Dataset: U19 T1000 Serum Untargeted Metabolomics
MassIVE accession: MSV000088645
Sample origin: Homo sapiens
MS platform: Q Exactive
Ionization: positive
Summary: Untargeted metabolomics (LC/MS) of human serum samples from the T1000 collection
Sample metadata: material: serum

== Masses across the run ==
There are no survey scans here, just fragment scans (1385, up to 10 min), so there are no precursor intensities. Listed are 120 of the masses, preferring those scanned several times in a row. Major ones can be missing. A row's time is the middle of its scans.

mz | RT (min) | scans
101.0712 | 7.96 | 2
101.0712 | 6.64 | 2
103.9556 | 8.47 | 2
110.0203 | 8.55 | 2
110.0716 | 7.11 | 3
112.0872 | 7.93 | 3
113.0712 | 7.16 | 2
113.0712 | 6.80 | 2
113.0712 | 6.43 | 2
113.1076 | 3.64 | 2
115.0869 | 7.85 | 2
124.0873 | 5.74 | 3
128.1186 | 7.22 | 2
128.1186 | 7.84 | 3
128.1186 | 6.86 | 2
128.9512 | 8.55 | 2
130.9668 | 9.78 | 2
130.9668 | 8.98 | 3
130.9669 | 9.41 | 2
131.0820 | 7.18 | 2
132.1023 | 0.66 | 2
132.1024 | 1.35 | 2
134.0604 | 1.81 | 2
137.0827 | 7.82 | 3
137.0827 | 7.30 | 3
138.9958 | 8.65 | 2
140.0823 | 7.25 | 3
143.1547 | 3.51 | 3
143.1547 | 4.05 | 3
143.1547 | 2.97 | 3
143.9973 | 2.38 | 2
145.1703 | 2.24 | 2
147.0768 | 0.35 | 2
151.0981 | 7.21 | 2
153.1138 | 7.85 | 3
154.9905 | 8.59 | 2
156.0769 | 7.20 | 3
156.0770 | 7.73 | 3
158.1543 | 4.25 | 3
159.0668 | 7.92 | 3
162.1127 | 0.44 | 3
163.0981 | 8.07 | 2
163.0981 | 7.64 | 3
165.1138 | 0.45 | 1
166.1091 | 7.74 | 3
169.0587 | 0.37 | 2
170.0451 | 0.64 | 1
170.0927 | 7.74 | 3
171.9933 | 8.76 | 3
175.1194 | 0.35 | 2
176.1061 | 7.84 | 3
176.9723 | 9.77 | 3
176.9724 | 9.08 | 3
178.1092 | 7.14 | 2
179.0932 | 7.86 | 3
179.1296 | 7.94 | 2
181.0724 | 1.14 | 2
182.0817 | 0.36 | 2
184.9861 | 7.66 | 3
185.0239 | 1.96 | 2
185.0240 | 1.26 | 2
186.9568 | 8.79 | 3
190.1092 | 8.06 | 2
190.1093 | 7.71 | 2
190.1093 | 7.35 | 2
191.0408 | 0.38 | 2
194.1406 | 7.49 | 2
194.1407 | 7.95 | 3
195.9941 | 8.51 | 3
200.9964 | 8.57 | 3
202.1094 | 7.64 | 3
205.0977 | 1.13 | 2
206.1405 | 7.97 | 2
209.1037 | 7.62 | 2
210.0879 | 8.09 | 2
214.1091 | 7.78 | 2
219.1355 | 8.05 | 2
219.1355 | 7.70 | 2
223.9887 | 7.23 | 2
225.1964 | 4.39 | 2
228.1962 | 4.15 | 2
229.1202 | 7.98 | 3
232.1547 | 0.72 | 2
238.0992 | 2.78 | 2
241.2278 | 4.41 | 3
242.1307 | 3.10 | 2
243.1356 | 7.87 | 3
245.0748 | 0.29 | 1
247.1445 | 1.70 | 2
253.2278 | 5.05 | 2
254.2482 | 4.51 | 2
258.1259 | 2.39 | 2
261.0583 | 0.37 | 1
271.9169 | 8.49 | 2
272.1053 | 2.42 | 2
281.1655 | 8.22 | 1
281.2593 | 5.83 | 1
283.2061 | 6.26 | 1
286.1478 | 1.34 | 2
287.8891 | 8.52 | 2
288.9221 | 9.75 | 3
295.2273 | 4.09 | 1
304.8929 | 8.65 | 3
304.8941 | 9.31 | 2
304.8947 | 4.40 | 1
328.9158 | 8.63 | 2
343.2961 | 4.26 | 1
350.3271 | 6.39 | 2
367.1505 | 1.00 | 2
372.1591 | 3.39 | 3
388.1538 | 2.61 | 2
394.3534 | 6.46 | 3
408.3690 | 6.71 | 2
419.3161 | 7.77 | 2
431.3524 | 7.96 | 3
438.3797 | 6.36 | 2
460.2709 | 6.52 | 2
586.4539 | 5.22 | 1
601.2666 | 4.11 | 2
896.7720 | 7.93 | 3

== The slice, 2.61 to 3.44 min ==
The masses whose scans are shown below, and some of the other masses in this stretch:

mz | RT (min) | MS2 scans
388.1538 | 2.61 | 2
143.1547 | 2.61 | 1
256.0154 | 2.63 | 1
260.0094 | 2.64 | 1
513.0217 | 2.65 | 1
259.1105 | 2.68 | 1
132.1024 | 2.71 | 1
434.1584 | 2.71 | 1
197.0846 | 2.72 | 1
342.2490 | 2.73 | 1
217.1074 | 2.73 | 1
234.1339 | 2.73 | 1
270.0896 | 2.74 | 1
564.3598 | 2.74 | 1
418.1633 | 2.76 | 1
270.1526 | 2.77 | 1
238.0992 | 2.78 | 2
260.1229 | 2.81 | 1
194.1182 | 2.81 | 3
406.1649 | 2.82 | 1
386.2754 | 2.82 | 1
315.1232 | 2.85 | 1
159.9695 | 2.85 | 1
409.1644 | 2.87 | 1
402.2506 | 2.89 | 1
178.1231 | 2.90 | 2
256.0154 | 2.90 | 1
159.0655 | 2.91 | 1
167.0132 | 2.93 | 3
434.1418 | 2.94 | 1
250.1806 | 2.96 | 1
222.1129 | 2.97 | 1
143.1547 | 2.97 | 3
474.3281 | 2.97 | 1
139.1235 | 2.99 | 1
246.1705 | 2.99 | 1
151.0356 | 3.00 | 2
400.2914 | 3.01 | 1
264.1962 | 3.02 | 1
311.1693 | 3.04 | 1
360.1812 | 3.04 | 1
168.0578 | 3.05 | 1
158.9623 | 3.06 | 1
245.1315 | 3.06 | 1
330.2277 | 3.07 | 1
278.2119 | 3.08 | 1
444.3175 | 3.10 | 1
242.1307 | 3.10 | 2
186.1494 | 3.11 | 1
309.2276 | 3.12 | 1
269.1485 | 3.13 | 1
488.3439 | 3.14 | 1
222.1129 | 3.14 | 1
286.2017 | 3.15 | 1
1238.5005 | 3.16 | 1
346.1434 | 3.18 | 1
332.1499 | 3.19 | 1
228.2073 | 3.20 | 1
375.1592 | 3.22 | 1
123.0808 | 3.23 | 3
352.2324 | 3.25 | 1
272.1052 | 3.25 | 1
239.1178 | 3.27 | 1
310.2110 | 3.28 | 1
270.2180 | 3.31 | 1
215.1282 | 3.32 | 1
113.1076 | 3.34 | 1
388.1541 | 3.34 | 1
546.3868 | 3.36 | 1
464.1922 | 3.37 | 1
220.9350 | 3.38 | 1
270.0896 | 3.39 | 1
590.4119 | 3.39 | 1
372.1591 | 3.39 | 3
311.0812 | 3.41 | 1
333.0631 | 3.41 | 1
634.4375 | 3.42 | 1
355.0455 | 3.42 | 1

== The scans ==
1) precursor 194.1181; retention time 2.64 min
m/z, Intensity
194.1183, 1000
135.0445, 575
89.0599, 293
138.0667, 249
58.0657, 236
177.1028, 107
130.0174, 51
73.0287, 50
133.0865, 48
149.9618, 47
The ion is C11H16NO2+.
Peak formulas, by exact mass: m/z 58.0657 C3H8N+ | m/z 73.0287 C3H5O2+ | m/z 135.0445 C8H7O2+ (loss of C3H9N) | m/z 194.1183 C11H16NO2+ precursor
Chance of each structure: (3-carboxyphenyl)methyl-trimethylazanium, C[N+](C)(C)Cc1cccc(C(=O)O)c1 as [M]+ 0.13 | (4-carboxyphenyl)methyl-trimethylazanium, C[N+](C)(C)Cc1ccc(C(=O)O)cc1 as [M]+ 0.09 | 1,3-Benzodioxolylbutanamine, CCC(N)Cc1ccc2c(c1)OCO2 as [M+H]+ 0.03 | other 0.75

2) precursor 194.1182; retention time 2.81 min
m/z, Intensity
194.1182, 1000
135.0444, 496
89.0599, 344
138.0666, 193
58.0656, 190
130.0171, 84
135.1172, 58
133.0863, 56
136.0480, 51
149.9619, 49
The ion is C11H16NO2+.
Peak formulas, by exact mass: m/z 58.0656 C3H8N+ | m/z 135.0444 C8H7O2+ (loss of C3H9N) | m/z 135.1172 C10H15+ (loss of CHNO2) | m/z 194.1182 C11H16NO2+ precursor
Chance of each structure: (3-carboxyphenyl)methyl-trimethylazanium, C[N+](C)(C)Cc1cccc(C(=O)O)c1 as [M]+ 0.22 | (4-carboxyphenyl)methyl-trimethylazanium, C[N+](C)(C)Cc1ccc(C(=O)O)cc1 as [M]+ 0.17 | 1,3-Benzodioxolylbutanamine, CCC(N)Cc1ccc2c(c1)OCO2 as [M+H]+ 0.11 | C[N+](C)(C)CC(=O)c1ccc(O)cc1 as [M]+ (in silico) 0.03 | other 0.47

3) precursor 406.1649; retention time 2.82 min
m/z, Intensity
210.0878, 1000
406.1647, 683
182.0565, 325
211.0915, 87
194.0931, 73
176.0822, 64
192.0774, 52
Best ion formula, uncertain: C19H25ClN5O3+.
Peak formulas, by exact mass: m/z 176.0822 C9H10N3O+ | m/z 182.0565 C7H8N3O3+ | m/z 192.0774 C9H10N3O2+ | m/z 194.0931 C9H12N3O2+ | m/z 210.0878 C9H12N3O3+ | m/z 406.1647 C19H25ClN5O3+ precursor

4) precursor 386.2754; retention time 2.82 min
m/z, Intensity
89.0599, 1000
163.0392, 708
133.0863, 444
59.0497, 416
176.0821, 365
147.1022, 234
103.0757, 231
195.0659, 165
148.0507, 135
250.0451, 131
Likely formula C17H36O8 ([M+NH4]+, ion C17H40NO8+). Class: Organooxygen compounds.
Peak formulas, by exact mass: m/z 59.0497 C3H7O+ | m/z 89.0599 C4H9O2+ | m/z 103.0757 C5H11O2+ | m/z 133.0863 C6H13O3+ | m/z 147.1022 C7H15O3+
Chance of each structure for C17H36O8 [M+NH4]+: 1,3-bis[2-[2-(2-methoxyethoxy)ethoxy]ethoxy]propane, COCCOCCOCCOCCCOCCOCCOCCOC 0.19 | CCOCCOCCOCCOCCOCCOCCOCCOC 0.05 | COCCOCCOCCOCC(C)COCCOCCOCCO 0.04 | other 0.72

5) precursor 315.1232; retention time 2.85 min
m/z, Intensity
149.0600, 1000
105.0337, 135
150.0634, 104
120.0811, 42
Likely formula C18H18O5 ([M+H]+, ion C18H19O5+). This scan alone may not settle the call.
Peak formulas, by exact mass: m/z 105.0337 C7H5O+ | m/z 149.0600 C9H9O2+
Chance of each structure for C18H18O5 [M+H]+: Diethylene glycol dibenzoate, O=C(OCCOCCOC(=O)c1ccccc1)c1ccccc1 0.33 | other 0.67

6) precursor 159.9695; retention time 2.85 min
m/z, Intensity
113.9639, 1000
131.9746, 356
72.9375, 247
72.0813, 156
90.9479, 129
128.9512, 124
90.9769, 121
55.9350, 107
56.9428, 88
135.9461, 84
Reads as inorganic or metal-containing ion.

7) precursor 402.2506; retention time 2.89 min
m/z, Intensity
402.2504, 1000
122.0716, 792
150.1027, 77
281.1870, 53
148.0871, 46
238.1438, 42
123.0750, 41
Tentatively 6-hydroxy buspirone, O=C1CC2(CCCC2)C(O)C(=O)N1CCCCN1CCN(c2ncccn2)CC1 (C21H31N5O3, [M+H]+).
Peak formulas, by exact mass: m/z 122.0716 C6H8N3+ | m/z 148.0871 C8H10N3+ | m/z 150.1027 C8H12N3+ | m/z 238.1438 C13H20NO3+ | m/z 281.1870 C15H25N2O3+ | m/z 402.2504 C21H32N5O3+ precursor
Chance of each structure for C21H31N5O3 [M+H]+: 6-hydroxy buspirone, O=C1CC2(CCCC2)C(O)C(=O)N1CCCCN1CCN(c2ncccn2)CC1 0.64 | O=C1CC2(CCC(O)C2)CC(=O)N1CCCCN1CCN(c2ncccn2)CC1 0.04 | other 0.32

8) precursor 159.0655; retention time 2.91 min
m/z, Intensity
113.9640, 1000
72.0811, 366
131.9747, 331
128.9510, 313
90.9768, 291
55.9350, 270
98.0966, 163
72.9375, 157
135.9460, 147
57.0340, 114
The ion is C7H11O4+. This scan alone may not settle the call. Some main peaks are unassigned, so the spectrum may be mixed.

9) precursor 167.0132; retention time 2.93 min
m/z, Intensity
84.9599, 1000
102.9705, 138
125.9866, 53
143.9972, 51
Reads as inorganic or metal-containing ion.

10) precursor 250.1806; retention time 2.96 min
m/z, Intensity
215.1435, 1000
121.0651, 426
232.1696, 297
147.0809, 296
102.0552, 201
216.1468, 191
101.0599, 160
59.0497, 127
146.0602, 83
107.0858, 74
Level 3: C15H23NO2 | [M+H]+ | N,N-Didesmethylvenlafaxine or isomer | COc1ccc(C(CN)C2(O)CCCCC2)cc1.
Peak formulas, by exact mass: m/z 107.0858 C8H11+ | m/z 121.0651 C8H9O+ | m/z 147.0809 C10H11O+ | m/z 215.1435 C15H19O+ (loss of H2O + NH3) | m/z 232.1696 C15H22NO+ (loss of H2O)

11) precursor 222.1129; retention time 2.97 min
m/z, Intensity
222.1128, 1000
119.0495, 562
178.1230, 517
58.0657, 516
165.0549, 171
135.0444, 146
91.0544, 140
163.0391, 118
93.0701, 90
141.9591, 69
The ion is C12H16NO3+.
Peak formulas, by exact mass: m/z 58.0657 C3H8N+ | m/z 91.0544 C7H7+ | m/z 93.0701 C7H9+ | m/z 119.0495 C8H7O+ | m/z 135.0444 C8H7O2+ (loss of C4H9NO) | m/z 163.0391 C9H7O3+ (loss of C3H9N) | m/z 165.0549 C9H9O3+ (loss of C3H7N) | m/z 178.1230 C11H16NO+ (loss of CO2) | m/z 222.1128 C12H16NO3+ precursor

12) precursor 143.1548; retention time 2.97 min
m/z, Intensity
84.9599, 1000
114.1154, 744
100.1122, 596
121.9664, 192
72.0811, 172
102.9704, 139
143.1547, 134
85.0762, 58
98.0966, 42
Likely formula C8H18N2 ([M+H]+, ion C8H19N2+).
Peak formulas, by exact mass: m/z 72.0811 C4H10N+ (loss of C4H9N) | m/z 85.0762 C4H9N2+ (loss of C4H10) | m/z 98.0966 C6H12N+ (loss of C2H7N) | m/z 100.1122 C6H14N+ (loss of C2H5N) | m/z 143.1547 C8H19N2+ precursor

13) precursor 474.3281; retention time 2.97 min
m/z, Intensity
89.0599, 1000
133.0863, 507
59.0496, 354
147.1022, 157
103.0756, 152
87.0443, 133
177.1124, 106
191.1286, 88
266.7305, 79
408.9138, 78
Likely formula C21H44O10 ([M+NH4]+, ion C21H48NO10+).
Peak formulas, by exact mass: m/z 59.0496 C3H7O+ | m/z 87.0443 C4H7O2+ | m/z 89.0599 C4H9O2+ | m/z 103.0756 C5H11O2+ | m/z 133.0863 C6H13O3+ | m/z 147.1022 C7H15O3+ | m/z 177.1124 C8H17O4+ | m/z 191.1286 C9H19O4+
Chance of each structure for C21H44O10 [M+NH4]+: CCOCCOCCOCCOCCOCCOCCOCCOCCOCCOC 0.12 | other 0.88

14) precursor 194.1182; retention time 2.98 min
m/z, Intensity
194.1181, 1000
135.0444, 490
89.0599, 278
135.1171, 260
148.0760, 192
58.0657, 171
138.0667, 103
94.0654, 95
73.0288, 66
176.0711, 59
The ion is C11H16NO2+.
Peak formulas, by exact mass: m/z 58.0657 C3H8N+ | m/z 73.0288 C3H5O2+ | m/z 94.0654 C6H8N+ | m/z 135.0444 C8H7O2+ (loss of C3H9N) | m/z 135.1171 C10H15+ (loss of CHNO2) | m/z 148.0760 C9H10NO+ (loss of C2H6O) | m/z 194.1181 C11H16NO2+ precursor
Chance of each structure: (3-carboxyphenyl)methyl-trimethylazanium, C[N+](C)(C)Cc1cccc(C(=O)O)c1 as [M]+ 0.22 | (4-carboxyphenyl)methyl-trimethylazanium, C[N+](C)(C)Cc1ccc(C(=O)O)cc1 as [M]+ 0.17 | 1,3-Benzodioxolylbutanamine, CCC(N)Cc1ccc2c(c1)OCO2 as [M+H]+ 0.11 | C[N+](C)(C)CC(=O)c1ccc(O)cc1 as [M]+ (in silico) 0.03 | other 0.47

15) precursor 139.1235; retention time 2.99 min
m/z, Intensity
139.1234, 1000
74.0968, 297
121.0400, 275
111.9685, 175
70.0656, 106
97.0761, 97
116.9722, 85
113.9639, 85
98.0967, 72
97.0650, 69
Best ion formula, uncertain: C8H15N2+. This spectrum alone may not be enough to confirm it.

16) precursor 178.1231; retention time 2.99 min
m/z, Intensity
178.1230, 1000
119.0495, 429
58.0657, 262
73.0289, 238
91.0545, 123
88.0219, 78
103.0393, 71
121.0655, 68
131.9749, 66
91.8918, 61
The ion is C11H16NO+.
Peak formulas, by exact mass: m/z 58.0657 C3H8N+ | m/z 91.0545 C7H7+ (loss of C4H9NO) | m/z 119.0495 C8H7O+ (loss of C3H9N) | m/z 121.0655 C8H9O+ (loss of C3H7N) | m/z 178.1230 C11H16NO+ precursor
Chance of each structure for C11H16NO [M]+: trimethyl(phenacyl)azanium, C[N+](C)(C)CC(=O)c1ccccc1 0.26 | (2-formylphenyl)methyl-trimethylazanium, C[N+](C)(C)Cc1ccccc1C=O 0.20 | (3-formylphenyl)methyl-trimethylazanium, C[N+](C)(C)Cc1cccc(C=O)c1 0.13 | [(E)-2-(4-hydroxyphenyl)ethenyl]-trimethylazanium, C[N+](C)(C)C=Cc1ccc(O)cc1 0.12 | (4-formylphenyl)methyl-trimethylazanium, C[N+](C)(C)Cc1ccc(C=O)cc1 0.05 | other 0.24

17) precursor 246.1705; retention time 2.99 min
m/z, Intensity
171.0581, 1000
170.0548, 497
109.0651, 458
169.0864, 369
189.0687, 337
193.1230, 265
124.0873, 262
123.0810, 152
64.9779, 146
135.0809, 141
Best ion formula, uncertain: C12H24NO4+.

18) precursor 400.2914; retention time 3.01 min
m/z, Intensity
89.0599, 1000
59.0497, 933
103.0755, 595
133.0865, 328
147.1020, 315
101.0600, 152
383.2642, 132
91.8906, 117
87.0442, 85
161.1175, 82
Likely formula C18H38O8 ([M+NH4]+, ion C18H42NO8+).
Peak formulas, by exact mass: m/z 59.0497 C3H7O+ | m/z 87.0442 C4H7O2+ | m/z 89.0599 C4H9O2+ | m/z 101.0600 C5H9O2+ | m/z 103.0755 C5H11O2+ | m/z 133.0865 C6H13O3+ | m/z 147.1020 C7H15O3+ | m/z 161.1175 C8H17O3+ | m/z 383.2642 C18H39O8+ (loss of NH3)

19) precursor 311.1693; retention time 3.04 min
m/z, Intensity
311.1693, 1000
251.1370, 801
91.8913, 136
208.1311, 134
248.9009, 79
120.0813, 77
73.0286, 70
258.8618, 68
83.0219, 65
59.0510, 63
By mass alone: 73.0286 C3H5O2+.

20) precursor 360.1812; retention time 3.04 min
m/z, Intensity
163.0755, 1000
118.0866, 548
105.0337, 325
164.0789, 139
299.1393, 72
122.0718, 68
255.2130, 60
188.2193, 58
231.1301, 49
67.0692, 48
The ion is C20H26NO5+. Class: Benzene and substituted derivatives.
Peak formulas, by exact mass: m/z 105.0337 C7H5O+ | m/z 163.0755 C10H11O2+

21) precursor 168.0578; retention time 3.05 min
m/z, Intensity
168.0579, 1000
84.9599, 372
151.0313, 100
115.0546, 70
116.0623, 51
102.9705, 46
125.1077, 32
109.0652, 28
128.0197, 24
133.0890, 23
The ion is C9H11ClN+. This ion alone may not settle the call.

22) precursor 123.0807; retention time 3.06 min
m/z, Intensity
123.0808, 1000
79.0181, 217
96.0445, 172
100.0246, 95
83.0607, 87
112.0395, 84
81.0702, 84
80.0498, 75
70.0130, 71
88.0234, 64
Likely formula C8H10O ([M+H]+, ion C8H11O+).

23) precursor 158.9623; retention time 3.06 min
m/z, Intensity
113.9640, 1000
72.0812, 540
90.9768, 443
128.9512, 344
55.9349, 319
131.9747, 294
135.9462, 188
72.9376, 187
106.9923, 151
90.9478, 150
Reads as salt cluster ion.

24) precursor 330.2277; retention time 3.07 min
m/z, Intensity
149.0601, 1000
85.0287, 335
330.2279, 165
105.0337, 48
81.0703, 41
Best ion formula, uncertain: C17H32NO5+.
Peak formulas, by exact mass: m/z 81.0703 C6H9+ | m/z 85.0287 C4H5O2+ | m/z 105.0337 C7H5O+ | m/z 149.0601 C9H9O2+ | m/z 330.2279 C17H32NO5+ precursor

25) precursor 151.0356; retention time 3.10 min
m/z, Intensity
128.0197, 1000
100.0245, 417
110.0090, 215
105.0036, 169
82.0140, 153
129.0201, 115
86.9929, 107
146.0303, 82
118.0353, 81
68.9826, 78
Probably not a sample metabolite as such: magnesium adduct ion, MgC5H7N2O2+.

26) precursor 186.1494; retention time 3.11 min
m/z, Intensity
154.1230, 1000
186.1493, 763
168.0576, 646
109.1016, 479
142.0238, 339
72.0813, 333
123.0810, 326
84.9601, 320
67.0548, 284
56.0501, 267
Likely formula C10H19NO2 ([M+H]+, ion C10H20NO2+).
Peak formulas, by exact mass: m/z 56.0501 C3H6N+ | m/z 67.0548 C5H7+ | m/z 72.0813 C4H10N+ | m/z 109.1016 C8H13+ (loss of C2H7NO2) | m/z 123.0810 C8H11O+ | m/z 154.1230 C9H16NO+ (loss of CH4O) | m/z 186.1493 C10H20NO2+ precursor
Chance of each structure for C10H19NO2 [M+H]+: methyl 2-[1-(aminomethyl)cyclohexyl]acetate, COC(=O)CC1(CN)CCCCC1 0.23 | other 0.77

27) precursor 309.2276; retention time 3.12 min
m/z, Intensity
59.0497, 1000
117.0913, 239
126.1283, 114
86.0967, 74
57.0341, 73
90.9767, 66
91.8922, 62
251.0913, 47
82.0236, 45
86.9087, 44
Tentatively PPG (5), CC(O)COC(C)COC(C)COC(C)COC(C)CO (C15H32O6, [M+H]+). This scan alone may not settle the call.
Peak formulas, by exact mass: m/z 57.0341 C3H5O+ | m/z 59.0497 C3H7O+ | m/z 117.0913 C6H13O2+
Chance of each structure for C15H32O6 [M+H]+: PPG (5), CC(O)COC(C)COC(C)COC(C)COC(C)CO 0.62 | CC(O)COCC(C)OC(C)COCC(C)OC(C)CO 0.05 | other 0.33

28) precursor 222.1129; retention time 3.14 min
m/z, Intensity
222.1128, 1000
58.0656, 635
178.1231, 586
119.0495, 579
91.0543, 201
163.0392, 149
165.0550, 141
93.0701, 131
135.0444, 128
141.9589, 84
The ion is C12H16NO3+.
Peak formulas, by exact mass: m/z 58.0656 C3H8N+ | m/z 91.0543 C7H7+ | m/z 93.0701 C7H9+ | m/z 119.0495 C8H7O+ | m/z 135.0444 C8H7O2+ (loss of C4H9NO) | m/z 163.0392 C9H7O3+ (loss of C3H9N) | m/z 165.0550 C9H9O3+ (loss of C3H7N) | m/z 178.1231 C11H16NO+ (loss of CO2) | m/z 222.1128 C12H16NO3+ precursor

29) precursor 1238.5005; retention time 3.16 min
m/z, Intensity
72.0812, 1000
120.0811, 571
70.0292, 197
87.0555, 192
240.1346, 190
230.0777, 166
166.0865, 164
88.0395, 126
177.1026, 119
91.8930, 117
By mass alone: 120.0811 C8H10N+, 88.0395 C3H6NO2+, 87.0555 C3H7N2O+, 72.0812 C4H10N+, 70.0292 C3H4NO+.

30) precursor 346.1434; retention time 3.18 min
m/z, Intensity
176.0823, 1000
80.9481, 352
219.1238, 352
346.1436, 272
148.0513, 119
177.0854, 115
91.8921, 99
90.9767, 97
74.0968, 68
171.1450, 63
Tentatively O=c1n(CCCNCCNc2cccc(Cl)c2)nc2ccccn12 (C17H20ClN5O, [M+H]+).
Peak formulas, by exact mass: m/z 74.0968 C4H12N+ | m/z 148.0513 C7H6N3O+ | m/z 176.0823 C9H10N3O+ | m/z 219.1238 C11H15N4O+ | m/z 346.1436 C17H21ClN5O+ precursor
Chance of each structure for C17H20ClN5O [M+H]+: O=c1n(CCCNCCNc2cccc(Cl)c2)nc2ccccn12 0.56 | other 0.44

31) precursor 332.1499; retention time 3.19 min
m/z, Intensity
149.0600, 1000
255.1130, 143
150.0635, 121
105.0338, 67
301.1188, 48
Best ion formula, uncertain: C18H22NO5+. This scan alone may not settle the call.
Peak formulas, by exact mass: m/z 105.0338 C7H5O+ | m/z 149.0600 C9H9O2+

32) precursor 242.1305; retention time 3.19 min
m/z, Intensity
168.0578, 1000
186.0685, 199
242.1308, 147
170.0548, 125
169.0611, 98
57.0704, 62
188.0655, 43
C13H20ClNO, seen as [M+H]+; assigned to threo-Dihydrobupropion, CC(NC(C)(C)C)C(O)c1cccc(Cl)c1.
Peak formulas, by exact mass: m/z 57.0704 C4H9+ (piece *C(C)(C)C) | m/z 168.0578 C9H11ClN+ (loss of C4H10O) | m/z 186.0685 C9H13ClNO+ (piece *NC(C)C(O)c1cccc(Cl)c1) | m/z 242.1308 C13H21ClNO+ precursor
Chance of each structure for C13H20ClNO [M+H]+: threo-Dihydrobupropion, CC(NC(C)(C)C)C(O)c1cccc(Cl)c1 0.94 | other 0.06

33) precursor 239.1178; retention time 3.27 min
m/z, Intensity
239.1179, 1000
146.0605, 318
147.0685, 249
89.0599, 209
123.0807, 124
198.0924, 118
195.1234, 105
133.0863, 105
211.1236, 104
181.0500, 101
Best ion formula, uncertain: C15H15N2O+. This scan alone may not settle the call.

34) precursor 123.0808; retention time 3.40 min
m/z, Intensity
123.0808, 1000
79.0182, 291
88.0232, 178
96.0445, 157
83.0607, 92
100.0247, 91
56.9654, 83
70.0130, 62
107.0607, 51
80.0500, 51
The ion is C8H11O+. May be an in-source fragment.

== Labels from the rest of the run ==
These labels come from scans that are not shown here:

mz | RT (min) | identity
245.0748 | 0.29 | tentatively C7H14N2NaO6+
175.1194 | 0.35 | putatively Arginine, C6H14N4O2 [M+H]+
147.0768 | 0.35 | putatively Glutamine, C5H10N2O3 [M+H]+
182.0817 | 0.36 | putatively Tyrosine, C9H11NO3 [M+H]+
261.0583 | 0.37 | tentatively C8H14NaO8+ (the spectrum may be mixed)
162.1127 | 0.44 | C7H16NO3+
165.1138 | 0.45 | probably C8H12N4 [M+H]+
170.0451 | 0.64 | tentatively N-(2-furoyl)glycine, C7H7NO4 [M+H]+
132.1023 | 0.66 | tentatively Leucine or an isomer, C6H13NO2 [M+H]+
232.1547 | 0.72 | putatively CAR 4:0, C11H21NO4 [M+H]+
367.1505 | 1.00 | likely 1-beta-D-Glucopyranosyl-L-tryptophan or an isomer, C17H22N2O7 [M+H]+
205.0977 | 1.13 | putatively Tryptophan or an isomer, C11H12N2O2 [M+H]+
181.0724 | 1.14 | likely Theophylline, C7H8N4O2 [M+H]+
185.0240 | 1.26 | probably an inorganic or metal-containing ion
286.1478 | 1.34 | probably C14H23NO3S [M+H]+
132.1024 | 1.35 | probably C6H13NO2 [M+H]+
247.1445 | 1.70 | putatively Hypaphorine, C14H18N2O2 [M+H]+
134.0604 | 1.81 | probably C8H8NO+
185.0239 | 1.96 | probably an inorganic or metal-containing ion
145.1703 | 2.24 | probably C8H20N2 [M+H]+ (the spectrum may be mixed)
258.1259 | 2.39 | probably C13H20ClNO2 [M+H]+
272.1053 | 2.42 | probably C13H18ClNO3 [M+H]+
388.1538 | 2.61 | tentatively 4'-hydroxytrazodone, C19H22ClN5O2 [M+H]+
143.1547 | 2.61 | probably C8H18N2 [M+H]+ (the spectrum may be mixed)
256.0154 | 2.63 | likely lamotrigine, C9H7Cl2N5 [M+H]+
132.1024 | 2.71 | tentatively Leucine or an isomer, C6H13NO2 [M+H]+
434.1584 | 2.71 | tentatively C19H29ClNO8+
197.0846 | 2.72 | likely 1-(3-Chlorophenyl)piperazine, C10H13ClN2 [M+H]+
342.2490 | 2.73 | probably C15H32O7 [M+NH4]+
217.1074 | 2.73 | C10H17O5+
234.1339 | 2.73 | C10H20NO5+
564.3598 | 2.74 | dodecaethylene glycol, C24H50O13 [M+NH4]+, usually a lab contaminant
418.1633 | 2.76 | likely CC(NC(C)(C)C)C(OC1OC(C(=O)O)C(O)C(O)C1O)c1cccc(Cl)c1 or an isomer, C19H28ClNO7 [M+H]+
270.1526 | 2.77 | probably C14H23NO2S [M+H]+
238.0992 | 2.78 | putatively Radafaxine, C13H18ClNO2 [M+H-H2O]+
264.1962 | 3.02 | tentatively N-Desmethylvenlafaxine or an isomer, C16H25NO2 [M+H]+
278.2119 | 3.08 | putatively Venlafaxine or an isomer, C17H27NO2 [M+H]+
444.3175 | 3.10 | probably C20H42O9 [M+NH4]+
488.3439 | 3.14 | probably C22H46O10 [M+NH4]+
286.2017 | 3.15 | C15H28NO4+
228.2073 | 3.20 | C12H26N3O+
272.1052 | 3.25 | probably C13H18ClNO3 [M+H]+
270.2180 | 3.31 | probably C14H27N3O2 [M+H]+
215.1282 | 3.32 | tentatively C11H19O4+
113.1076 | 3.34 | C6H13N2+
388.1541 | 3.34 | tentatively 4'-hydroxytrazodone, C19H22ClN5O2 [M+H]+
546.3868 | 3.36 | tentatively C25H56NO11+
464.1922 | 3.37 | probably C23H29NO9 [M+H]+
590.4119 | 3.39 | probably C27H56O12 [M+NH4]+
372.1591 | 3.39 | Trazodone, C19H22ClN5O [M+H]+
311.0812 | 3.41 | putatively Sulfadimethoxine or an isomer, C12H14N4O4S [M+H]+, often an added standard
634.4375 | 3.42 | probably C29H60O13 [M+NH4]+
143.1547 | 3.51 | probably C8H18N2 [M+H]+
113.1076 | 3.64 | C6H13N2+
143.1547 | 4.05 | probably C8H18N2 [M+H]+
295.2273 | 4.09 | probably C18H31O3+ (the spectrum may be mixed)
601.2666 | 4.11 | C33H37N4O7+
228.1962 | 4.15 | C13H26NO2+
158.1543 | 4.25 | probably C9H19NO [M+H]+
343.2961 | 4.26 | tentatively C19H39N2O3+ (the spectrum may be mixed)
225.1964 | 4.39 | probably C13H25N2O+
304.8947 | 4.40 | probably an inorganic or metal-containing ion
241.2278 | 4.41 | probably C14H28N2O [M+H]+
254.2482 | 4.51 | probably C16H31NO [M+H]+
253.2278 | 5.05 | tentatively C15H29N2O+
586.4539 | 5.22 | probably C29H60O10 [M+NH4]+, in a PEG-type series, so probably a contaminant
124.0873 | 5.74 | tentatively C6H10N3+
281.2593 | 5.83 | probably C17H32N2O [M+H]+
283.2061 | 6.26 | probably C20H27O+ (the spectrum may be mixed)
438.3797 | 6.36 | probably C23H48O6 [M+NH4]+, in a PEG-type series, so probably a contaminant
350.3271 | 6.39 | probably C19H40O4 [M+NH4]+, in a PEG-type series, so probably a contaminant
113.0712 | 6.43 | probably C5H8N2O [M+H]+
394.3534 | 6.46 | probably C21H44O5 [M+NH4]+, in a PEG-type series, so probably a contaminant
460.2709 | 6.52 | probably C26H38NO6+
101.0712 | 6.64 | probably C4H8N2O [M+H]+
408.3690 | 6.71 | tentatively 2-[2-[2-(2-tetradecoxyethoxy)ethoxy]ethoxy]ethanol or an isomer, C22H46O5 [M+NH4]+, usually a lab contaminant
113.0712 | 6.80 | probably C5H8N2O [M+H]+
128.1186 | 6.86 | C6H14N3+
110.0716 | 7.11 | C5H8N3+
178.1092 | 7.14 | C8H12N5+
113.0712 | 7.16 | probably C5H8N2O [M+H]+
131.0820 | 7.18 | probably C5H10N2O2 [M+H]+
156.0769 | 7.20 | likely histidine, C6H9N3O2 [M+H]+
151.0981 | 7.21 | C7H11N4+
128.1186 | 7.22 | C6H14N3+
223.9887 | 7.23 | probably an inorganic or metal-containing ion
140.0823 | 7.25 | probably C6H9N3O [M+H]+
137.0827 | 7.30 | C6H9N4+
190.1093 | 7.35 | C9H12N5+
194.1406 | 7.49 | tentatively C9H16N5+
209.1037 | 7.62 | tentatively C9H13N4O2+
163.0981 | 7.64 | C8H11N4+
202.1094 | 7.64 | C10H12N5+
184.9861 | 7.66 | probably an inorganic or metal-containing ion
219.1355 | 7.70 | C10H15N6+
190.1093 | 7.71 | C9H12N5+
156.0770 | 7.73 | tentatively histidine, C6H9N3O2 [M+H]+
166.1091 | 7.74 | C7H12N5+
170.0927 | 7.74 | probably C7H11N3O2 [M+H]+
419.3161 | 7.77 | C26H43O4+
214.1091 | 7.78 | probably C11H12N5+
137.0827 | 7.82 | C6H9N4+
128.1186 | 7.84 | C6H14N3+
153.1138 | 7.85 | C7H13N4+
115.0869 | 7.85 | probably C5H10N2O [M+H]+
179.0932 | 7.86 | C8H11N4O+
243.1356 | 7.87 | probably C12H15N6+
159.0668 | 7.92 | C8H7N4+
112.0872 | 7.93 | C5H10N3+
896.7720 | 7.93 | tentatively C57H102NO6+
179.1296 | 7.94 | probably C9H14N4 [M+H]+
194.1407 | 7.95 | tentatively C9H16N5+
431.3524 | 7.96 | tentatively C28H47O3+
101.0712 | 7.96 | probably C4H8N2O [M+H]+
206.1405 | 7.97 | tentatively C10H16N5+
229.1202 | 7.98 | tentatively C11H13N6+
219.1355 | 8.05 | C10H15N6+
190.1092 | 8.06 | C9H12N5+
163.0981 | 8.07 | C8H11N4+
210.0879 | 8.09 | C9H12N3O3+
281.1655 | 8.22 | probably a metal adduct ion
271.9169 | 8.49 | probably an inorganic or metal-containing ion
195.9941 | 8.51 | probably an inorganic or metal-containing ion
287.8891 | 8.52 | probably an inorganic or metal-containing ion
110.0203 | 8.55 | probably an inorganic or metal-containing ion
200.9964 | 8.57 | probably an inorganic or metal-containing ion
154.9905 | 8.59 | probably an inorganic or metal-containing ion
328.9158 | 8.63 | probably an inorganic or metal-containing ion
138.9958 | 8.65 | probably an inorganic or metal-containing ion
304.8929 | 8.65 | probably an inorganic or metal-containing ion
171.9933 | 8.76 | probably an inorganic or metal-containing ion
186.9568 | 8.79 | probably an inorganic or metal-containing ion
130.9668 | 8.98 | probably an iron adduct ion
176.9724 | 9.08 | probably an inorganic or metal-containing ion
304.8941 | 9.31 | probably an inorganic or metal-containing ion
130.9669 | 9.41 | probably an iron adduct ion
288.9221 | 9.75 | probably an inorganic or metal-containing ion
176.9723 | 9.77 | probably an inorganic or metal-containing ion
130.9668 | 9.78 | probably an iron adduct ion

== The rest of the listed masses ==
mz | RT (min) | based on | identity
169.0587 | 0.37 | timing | probably [M+Na]+ of the molecule that gives 147.0768 (putatively Glutamine)
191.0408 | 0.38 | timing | probably [M+2Na-H]+ of the molecule that gives 147.0768 (putatively Glutamine)
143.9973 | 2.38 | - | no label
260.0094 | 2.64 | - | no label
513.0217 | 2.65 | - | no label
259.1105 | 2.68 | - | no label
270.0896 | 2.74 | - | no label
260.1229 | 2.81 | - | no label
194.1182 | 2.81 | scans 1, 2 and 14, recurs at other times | C11H16NO2+ (perhaps background, or a peak's tail)
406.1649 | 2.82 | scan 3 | tentatively C19H25ClN5O3+
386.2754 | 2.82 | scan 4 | probably C17H36O8 [M+NH4]+
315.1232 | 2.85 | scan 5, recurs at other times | probably C18H18O5 [M+H]+ (perhaps background, or a peak's tail)
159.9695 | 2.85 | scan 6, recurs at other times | probably an inorganic or metal-containing ion (perhaps background, or a peak's tail)
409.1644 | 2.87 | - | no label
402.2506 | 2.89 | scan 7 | tentatively 6-hydroxy buspirone, C21H31N5O3 [M+H]+
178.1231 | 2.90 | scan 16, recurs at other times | C11H16NO+ (perhaps background, or a peak's tail)
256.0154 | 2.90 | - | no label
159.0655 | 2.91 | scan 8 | probably C7H11O4+ (the spectrum may be mixed)
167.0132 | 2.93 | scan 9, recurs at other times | probably an inorganic or metal-containing ion (perhaps background, or a peak's tail)
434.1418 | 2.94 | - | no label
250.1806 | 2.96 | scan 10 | tentatively N,N-Didesmethylvenlafaxine or an isomer, C15H23NO2 [M+H]+
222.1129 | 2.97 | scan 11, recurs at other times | C12H16NO3+ (perhaps background, or a peak's tail)
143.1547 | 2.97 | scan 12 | probably C8H18N2 [M+H]+
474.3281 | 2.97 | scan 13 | probably C21H44O10 [M+NH4]+
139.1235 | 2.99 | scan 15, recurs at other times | tentatively C8H15N2+ (perhaps background, or a peak's tail)
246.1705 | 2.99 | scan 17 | tentatively C12H24NO4+
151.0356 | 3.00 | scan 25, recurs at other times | probably a magnesium adduct ion (perhaps background, or a peak's tail)
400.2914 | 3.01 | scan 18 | probably C18H38O8 [M+NH4]+
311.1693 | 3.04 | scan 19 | no label
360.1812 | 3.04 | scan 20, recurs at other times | C20H26NO5+ (perhaps background, or a peak's tail)
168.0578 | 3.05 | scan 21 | probably C9H11ClN+
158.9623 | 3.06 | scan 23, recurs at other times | probably a salt cluster ion (perhaps background, or a peak's tail)
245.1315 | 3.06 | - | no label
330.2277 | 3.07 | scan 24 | tentatively C17H32NO5+
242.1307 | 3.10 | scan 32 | threo-Dihydrobupropion, C13H20ClNO [M+H]+
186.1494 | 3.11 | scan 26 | probably C10H19NO2 [M+H]+
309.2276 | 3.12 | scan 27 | tentatively PPG (5), C15H32O6 [M+H]+, usually a lab contaminant
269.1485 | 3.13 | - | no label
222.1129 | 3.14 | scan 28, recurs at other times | C12H16NO3+ (perhaps background, or a peak's tail)
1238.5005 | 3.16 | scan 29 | no label
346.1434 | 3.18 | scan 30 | tentatively O=c1n(CCCNCCNc2cccc(Cl)c2)nc2ccccn12, C17H20ClN5O [M+H]+
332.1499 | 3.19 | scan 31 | tentatively C18H22NO5+
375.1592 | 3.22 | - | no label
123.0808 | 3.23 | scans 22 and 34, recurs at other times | probably C8H10O [M+H]+ (perhaps background, or a peak's tail)
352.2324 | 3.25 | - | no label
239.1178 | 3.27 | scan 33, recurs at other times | tentatively C15H15N2O+ (perhaps background, or a peak's tail)
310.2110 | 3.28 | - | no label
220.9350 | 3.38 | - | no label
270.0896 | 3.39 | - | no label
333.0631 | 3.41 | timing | probably [M+Na]+ of the molecule that gives 311.0812 (putatively Sulfadimethoxine or an isomer), often an added standard
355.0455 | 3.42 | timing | probably [M+2Na-H]+ of the molecule that gives 311.0812 (putatively Sulfadimethoxine or an isomer), often an added standard
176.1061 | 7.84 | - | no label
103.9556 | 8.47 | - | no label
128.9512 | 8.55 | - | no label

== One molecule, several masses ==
- At 0.35 min, 3 masses probably come from one molecule, putatively Glutamine (C5H10N2O3): 147.0768 [M+H]+, 169.0587 [M+Na]+ and 191.0408 [M+2Na-H]+.
- At 3.41 min, 3 masses probably come from one molecule, putatively Sulfadimethoxine or an isomer (C12H14N4O4S), often an added standard: 311.0812 [M+H]+, 333.0631 [M+Na]+ and 355.0455 [M+2Na-H]+.